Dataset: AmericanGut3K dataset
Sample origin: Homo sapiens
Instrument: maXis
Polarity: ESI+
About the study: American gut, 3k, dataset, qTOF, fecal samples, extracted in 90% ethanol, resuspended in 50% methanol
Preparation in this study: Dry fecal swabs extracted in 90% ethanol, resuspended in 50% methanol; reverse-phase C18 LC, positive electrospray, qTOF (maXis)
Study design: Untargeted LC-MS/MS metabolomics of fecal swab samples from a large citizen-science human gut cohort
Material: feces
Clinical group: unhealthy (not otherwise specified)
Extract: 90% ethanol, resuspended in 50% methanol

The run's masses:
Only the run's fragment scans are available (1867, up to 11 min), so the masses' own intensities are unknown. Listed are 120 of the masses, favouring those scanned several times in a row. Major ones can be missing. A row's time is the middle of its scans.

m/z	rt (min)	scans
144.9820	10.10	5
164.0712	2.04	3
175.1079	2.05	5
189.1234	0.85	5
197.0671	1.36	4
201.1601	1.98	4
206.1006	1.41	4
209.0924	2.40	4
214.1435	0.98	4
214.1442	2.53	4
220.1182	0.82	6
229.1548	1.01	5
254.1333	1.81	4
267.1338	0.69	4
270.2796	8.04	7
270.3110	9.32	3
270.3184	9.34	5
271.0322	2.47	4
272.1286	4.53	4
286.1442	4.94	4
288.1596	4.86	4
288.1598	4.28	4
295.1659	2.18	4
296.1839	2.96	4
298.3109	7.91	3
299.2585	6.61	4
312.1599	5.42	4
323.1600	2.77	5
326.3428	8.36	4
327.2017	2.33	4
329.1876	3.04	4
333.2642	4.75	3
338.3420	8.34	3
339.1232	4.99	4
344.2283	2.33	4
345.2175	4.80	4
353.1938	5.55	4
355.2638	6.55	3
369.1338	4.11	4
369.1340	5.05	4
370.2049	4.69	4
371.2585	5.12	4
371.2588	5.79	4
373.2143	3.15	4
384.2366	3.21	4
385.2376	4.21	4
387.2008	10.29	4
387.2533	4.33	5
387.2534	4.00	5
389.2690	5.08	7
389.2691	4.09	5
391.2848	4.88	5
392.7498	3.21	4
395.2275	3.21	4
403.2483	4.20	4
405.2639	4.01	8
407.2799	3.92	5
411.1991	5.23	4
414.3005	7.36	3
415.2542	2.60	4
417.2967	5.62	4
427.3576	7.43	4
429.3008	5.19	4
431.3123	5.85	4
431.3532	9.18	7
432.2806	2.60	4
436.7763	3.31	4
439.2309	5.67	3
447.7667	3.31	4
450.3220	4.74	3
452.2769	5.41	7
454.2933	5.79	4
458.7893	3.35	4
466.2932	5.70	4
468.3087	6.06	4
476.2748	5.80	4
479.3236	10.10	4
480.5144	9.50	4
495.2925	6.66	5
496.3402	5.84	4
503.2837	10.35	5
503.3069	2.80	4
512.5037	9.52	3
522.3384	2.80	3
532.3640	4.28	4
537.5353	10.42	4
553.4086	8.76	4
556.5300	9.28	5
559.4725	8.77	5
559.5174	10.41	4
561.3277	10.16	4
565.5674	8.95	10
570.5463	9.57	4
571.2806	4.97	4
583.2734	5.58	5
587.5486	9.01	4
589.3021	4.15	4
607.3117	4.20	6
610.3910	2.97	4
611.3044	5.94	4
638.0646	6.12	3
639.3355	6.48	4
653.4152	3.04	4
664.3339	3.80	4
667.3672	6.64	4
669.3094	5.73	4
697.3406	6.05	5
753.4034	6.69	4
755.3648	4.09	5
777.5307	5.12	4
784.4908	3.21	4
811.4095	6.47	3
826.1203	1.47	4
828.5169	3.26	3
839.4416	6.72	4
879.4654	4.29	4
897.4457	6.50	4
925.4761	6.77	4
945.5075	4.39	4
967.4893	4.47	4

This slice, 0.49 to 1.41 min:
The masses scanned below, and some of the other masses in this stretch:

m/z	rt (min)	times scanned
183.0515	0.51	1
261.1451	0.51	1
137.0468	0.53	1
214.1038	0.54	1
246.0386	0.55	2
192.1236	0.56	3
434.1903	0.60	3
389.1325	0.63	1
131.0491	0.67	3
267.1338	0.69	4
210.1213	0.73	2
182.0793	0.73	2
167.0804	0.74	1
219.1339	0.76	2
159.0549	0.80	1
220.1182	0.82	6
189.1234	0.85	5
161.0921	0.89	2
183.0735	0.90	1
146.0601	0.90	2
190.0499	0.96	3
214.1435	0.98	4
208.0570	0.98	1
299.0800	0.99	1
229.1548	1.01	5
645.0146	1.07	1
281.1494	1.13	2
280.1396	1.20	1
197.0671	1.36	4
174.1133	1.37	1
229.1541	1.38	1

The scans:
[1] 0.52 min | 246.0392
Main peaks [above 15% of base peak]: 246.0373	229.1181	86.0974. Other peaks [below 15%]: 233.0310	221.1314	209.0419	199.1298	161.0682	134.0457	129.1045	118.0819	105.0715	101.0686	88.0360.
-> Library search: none. Formula: undetermined. Low-mass fragments fit 134.0457 C5H4N5+.

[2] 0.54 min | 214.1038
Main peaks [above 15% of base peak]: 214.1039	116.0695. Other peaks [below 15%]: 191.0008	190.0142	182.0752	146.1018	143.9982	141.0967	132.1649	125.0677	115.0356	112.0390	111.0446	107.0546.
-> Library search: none. Formula: undetermined.

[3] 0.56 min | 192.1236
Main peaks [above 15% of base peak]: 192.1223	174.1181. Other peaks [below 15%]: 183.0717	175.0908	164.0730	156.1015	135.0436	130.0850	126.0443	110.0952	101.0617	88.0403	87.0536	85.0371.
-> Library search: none. Formula: undetermined. Precursor loses 2 H2O to 156.1015.

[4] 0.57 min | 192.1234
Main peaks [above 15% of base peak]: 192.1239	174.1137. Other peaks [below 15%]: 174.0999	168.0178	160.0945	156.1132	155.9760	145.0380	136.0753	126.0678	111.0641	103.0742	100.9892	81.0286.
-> Ion formula probably C8H18NO4+. Another ion of the same compound would help confirm this.

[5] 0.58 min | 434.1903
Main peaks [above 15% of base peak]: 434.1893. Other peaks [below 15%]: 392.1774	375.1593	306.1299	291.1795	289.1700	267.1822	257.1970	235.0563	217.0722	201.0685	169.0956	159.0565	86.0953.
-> Ion formula probably C25H28N3O2S+. A better scan would help confirm this.

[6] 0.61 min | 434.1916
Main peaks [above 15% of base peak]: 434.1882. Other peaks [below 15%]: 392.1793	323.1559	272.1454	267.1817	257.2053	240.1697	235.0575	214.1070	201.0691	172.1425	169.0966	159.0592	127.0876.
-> Ion formula probably C25H28N3O2S+. A better scan would help confirm this.

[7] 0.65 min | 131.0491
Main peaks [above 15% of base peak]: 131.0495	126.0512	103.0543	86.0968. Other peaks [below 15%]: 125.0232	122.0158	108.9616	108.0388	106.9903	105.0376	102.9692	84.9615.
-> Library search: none. Formula: undetermined. Precursor loses CO to 103.0543. Low-mass fragments fit 103.0543 C8H7+.

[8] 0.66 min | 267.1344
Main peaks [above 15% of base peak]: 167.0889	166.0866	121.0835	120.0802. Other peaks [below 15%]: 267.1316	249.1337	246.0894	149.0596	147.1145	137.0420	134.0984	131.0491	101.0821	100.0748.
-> Ion formula probably C13H19N2O4+. Class: Carboxylic acids and derivatives.

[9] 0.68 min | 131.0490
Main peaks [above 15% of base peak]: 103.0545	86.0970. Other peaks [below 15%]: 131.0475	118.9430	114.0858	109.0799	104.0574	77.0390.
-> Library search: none. Formula: undetermined. Precursor loses CO to 103.0545. Low-mass fragments fit 103.0545 C8H7+, 77.0390 C6H5+.

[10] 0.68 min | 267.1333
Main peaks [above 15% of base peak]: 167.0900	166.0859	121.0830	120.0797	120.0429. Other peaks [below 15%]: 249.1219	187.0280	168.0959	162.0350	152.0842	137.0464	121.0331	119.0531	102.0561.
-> Ion formula probably C13H19N2O4+. A better scan would help confirm this.

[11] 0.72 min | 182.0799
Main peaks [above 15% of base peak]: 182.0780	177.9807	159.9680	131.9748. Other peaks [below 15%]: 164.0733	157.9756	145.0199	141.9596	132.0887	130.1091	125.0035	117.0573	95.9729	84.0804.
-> Reads as inorganic or metal-containing ion. A better scan would help confirm this.

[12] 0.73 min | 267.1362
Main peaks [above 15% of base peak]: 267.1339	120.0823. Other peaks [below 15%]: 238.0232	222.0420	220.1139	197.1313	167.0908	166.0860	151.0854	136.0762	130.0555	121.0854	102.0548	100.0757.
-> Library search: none. Formula: undetermined. Low-mass fragments fit 136.0762 C8H10NO+, 102.0548 C4H8NO2+, 100.0757 C5H10NO+.

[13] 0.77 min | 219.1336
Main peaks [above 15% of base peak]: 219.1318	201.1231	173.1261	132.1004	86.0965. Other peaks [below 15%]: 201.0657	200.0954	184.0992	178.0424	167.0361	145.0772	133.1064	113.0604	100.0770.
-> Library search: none. Formula: undetermined. Precursor loses H2O to 201.1231. Low-mass fragments fit 86.0965 C5H12N+. Possible markers: 86.0965 (leucine or isoleucine immonium).

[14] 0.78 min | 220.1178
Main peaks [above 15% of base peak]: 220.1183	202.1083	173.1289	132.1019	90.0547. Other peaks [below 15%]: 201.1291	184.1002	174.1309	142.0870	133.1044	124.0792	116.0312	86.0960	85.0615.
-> Tentatively pantothenic acid, CC(C)(CO)C(O)C(=O)NCCC(=O)O (C9H17NO5, [M+H]+). A better scan would help confirm this.
Chance of each structure for C9H17NO5 [M+H]+: pantothenic acid, CC(C)(CO)C(O)C(=O)NCCC(=O)O (0.54) | 3-[(2,4-dihydroxy-4-methylpentanoyl)amino]propanoic acid, CC(C)(O)CC(O)C(=O)NCCC(=O)O (0.03) | not listed (0.43)

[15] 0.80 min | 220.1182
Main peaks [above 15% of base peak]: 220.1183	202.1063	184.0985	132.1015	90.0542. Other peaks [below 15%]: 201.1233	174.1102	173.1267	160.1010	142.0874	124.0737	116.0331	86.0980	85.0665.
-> [M+H]+ of C9H17NO5, probably pantothenic acid, CC(C)(CO)C(O)C(=O)NCCC(=O)O. A better scan would help confirm this.
Chance of each structure for C9H17NO5 [M+H]+: pantothenic acid, CC(C)(CO)C(O)C(=O)NCCC(=O)O (0.71) | 3-[(3,5-dihydroxy-3-methylpentanoyl)amino]propanoic acid, CC(O)(CCO)CC(=O)NCCC(=O)O (0.03) | not listed (0.26)

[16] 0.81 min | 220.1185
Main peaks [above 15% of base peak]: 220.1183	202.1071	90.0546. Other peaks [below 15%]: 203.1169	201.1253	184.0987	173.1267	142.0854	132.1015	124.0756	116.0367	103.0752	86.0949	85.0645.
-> Tentatively pantothenic acid, CC(C)(CO)C(O)C(=O)NCCC(=O)O (C9H17NO5, [M+H]+). A better scan would help confirm this.
Chance of each structure for C9H17NO5 [M+H]+: pantothenic acid, CC(C)(CO)C(O)C(=O)NCCC(=O)O (0.53) | not listed (0.47)

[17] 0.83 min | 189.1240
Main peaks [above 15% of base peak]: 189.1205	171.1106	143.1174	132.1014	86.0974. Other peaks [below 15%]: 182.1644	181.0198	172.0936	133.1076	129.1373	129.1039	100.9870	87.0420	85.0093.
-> Likely formula C8H16N2O3 ([M+H]+, ion C8H17N2O3+). Class: Carboxylic acids and derivatives. A better scan would help confirm this.
Chance of each structure for C8H16N2O3 [M+H]+: Gly-Ile, CCC(C)C(NC(=O)CN)C(=O)O (0.15) | not listed (0.85)

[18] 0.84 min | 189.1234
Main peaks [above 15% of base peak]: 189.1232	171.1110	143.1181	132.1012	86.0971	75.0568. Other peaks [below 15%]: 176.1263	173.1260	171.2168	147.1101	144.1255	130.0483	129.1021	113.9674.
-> Likely formula C8H16N2O3 ([M+H]+, ion C8H17N2O3+). Class: Carboxylic acids and derivatives. A better scan would help confirm this.
Chance of each structure for C8H16N2O3 [M+H]+: Gly-Ile, CCC(C)C(NC(=O)CN)C(=O)O (0.15) | not listed (0.85)

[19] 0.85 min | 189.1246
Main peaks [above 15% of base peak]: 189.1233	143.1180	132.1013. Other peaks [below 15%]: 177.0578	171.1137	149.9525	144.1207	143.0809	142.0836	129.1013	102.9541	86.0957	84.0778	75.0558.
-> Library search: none. Formula: undetermined. Precursor loses H2O to 171.1137, CH2O2 to 143.1180. Low-mass fragments fit 143.1180 C7H15N2O+.

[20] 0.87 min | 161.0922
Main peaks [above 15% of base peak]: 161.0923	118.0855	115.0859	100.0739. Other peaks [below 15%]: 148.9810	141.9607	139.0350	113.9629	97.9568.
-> [M+H]+ of C6H12N2O3, probably N-carbamoyl-valine, CC(C)C(NC(N)=O)C(=O)O. Class: Carboxylic acids and derivatives.
Chance of each structure for C6H12N2O3 [M+H]+: N-carbamoyl-valine, CC(C)C(NC(N)=O)C(=O)O (0.78) | not listed (0.22)

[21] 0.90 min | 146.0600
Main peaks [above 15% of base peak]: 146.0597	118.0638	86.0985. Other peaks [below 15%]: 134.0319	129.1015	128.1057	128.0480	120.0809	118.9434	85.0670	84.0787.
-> Ion formula probably C9H8NO+.

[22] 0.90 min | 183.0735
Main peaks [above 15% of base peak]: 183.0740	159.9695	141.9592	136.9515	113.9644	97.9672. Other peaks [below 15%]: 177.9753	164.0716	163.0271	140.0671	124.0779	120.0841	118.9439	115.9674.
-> Elutes with scan 20, and together they fit one molecule, C6H12N2O3, as [M+H]+ there and [M+Na]+ here. That would make the ion C6H12N2NaO3+.

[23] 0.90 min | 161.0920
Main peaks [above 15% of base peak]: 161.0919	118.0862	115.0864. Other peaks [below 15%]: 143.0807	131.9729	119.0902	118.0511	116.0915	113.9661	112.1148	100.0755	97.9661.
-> [M+H]+ of C6H12N2O3, probably N-carbamoyl-valine, CC(C)C(NC(N)=O)C(=O)O. Class: Carboxylic acids and derivatives.
Chance of each structure for C6H12N2O3 [M+H]+: N-carbamoyl-valine, CC(C)C(NC(N)=O)C(=O)O (0.78) | not listed (0.22)

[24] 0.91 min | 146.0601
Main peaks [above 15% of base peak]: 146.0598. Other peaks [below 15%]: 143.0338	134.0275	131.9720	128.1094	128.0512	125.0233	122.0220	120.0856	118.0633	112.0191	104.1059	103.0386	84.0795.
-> Ion formula probably C9H8NO+.

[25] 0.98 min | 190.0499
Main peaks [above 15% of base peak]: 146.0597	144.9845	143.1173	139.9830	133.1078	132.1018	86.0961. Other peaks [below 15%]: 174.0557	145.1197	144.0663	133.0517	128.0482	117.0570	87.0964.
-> Ion formula probably C10H8NO3+. Much of the strong signal is not assigned to this ion.

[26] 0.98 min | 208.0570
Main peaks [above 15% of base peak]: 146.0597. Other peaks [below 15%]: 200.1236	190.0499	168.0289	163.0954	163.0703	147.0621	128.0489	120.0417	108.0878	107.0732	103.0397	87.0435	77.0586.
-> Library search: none. Formula: undetermined. Low-mass fragments fit 87.0435 C4H7O2+.

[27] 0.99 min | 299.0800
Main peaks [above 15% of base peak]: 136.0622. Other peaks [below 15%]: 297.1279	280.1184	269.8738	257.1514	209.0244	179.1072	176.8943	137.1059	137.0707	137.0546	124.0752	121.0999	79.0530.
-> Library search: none. Formula: undetermined. Low-mass fragments fit 137.0707 C7H9N2O+, 124.0752 C7H10NO+.

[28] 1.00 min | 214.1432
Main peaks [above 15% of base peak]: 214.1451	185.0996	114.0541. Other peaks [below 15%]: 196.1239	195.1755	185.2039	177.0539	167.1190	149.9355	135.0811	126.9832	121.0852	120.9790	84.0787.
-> Likely formula C11H19NO3 ([M+H]+, ion C11H20NO3+). A better scan would help confirm this.

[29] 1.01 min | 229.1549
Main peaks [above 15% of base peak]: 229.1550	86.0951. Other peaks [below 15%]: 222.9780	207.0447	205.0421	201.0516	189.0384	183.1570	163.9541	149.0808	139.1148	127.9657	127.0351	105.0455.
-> Ion formula probably C11H21N2O3+. A better scan would help confirm this.

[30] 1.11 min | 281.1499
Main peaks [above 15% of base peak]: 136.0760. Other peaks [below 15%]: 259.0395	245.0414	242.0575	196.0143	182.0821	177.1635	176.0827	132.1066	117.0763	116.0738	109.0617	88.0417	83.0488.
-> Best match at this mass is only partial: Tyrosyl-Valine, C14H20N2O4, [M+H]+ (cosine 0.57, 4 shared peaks). Tentative formulas, best first: C14H21N2O4+, score 0.18. Low-mass fragments fit 136.0760 C8H10NO+, 83.0488 C5H7O+. Possible markers: 136.0760 (tyrosine immonium).

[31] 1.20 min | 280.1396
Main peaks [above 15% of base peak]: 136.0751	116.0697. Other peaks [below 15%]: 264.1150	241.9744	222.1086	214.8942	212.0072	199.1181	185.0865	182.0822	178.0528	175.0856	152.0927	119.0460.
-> Ion formula probably C11H22NO7+. A better scan would help confirm this.

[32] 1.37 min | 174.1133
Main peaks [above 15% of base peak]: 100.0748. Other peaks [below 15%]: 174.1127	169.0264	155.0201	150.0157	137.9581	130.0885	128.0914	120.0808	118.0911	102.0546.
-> Ion formula probably C8H16NO3+. A better scan would help confirm this.

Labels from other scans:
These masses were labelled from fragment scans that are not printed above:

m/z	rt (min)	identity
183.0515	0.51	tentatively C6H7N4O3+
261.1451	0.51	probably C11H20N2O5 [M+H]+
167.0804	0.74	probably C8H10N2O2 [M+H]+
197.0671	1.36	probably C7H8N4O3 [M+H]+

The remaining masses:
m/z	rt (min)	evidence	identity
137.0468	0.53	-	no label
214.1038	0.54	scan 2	no label
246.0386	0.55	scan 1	no label
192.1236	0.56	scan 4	tentatively C8H18NO4+
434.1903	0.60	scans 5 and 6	tentatively C25H28N3O2S+
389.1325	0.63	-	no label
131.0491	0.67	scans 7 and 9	no label
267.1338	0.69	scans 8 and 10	tentatively C13H19N2O4+
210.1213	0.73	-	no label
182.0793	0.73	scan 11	probably an inorganic or metal-containing ion
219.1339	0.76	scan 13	no label
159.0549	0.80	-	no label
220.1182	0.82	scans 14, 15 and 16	likely pantothenic acid, C9H17NO5 [M+H]+
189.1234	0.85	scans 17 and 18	probably C8H16N2O3 [M+H]+
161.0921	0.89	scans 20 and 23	likely N-carbamoyl-valine, C6H12N2O3 [M+H]+
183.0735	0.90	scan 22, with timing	probably [M+Na]+ of the molecule that gives 161.0921 (likely N-carbamoyl-valine)
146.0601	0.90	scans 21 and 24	tentatively C9H8NO+
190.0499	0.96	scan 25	tentatively C10H8NO3+ (the spectrum may be mixed)
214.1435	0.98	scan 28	probably C11H19NO3 [M+H]+
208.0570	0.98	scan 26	no label
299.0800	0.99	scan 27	no label
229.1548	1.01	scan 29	tentatively C11H21N2O3+
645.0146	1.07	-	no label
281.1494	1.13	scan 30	no label
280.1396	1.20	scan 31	tentatively C11H22NO7+
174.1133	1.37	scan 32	tentatively C8H16NO3+
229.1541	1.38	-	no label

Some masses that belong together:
- At 0.89 min, 2 masses probably come from one molecule, likely N-carbamoyl-valine (C6H12N2O3): 161.0921 [M+H]+ and 183.0735 [M+Na]+.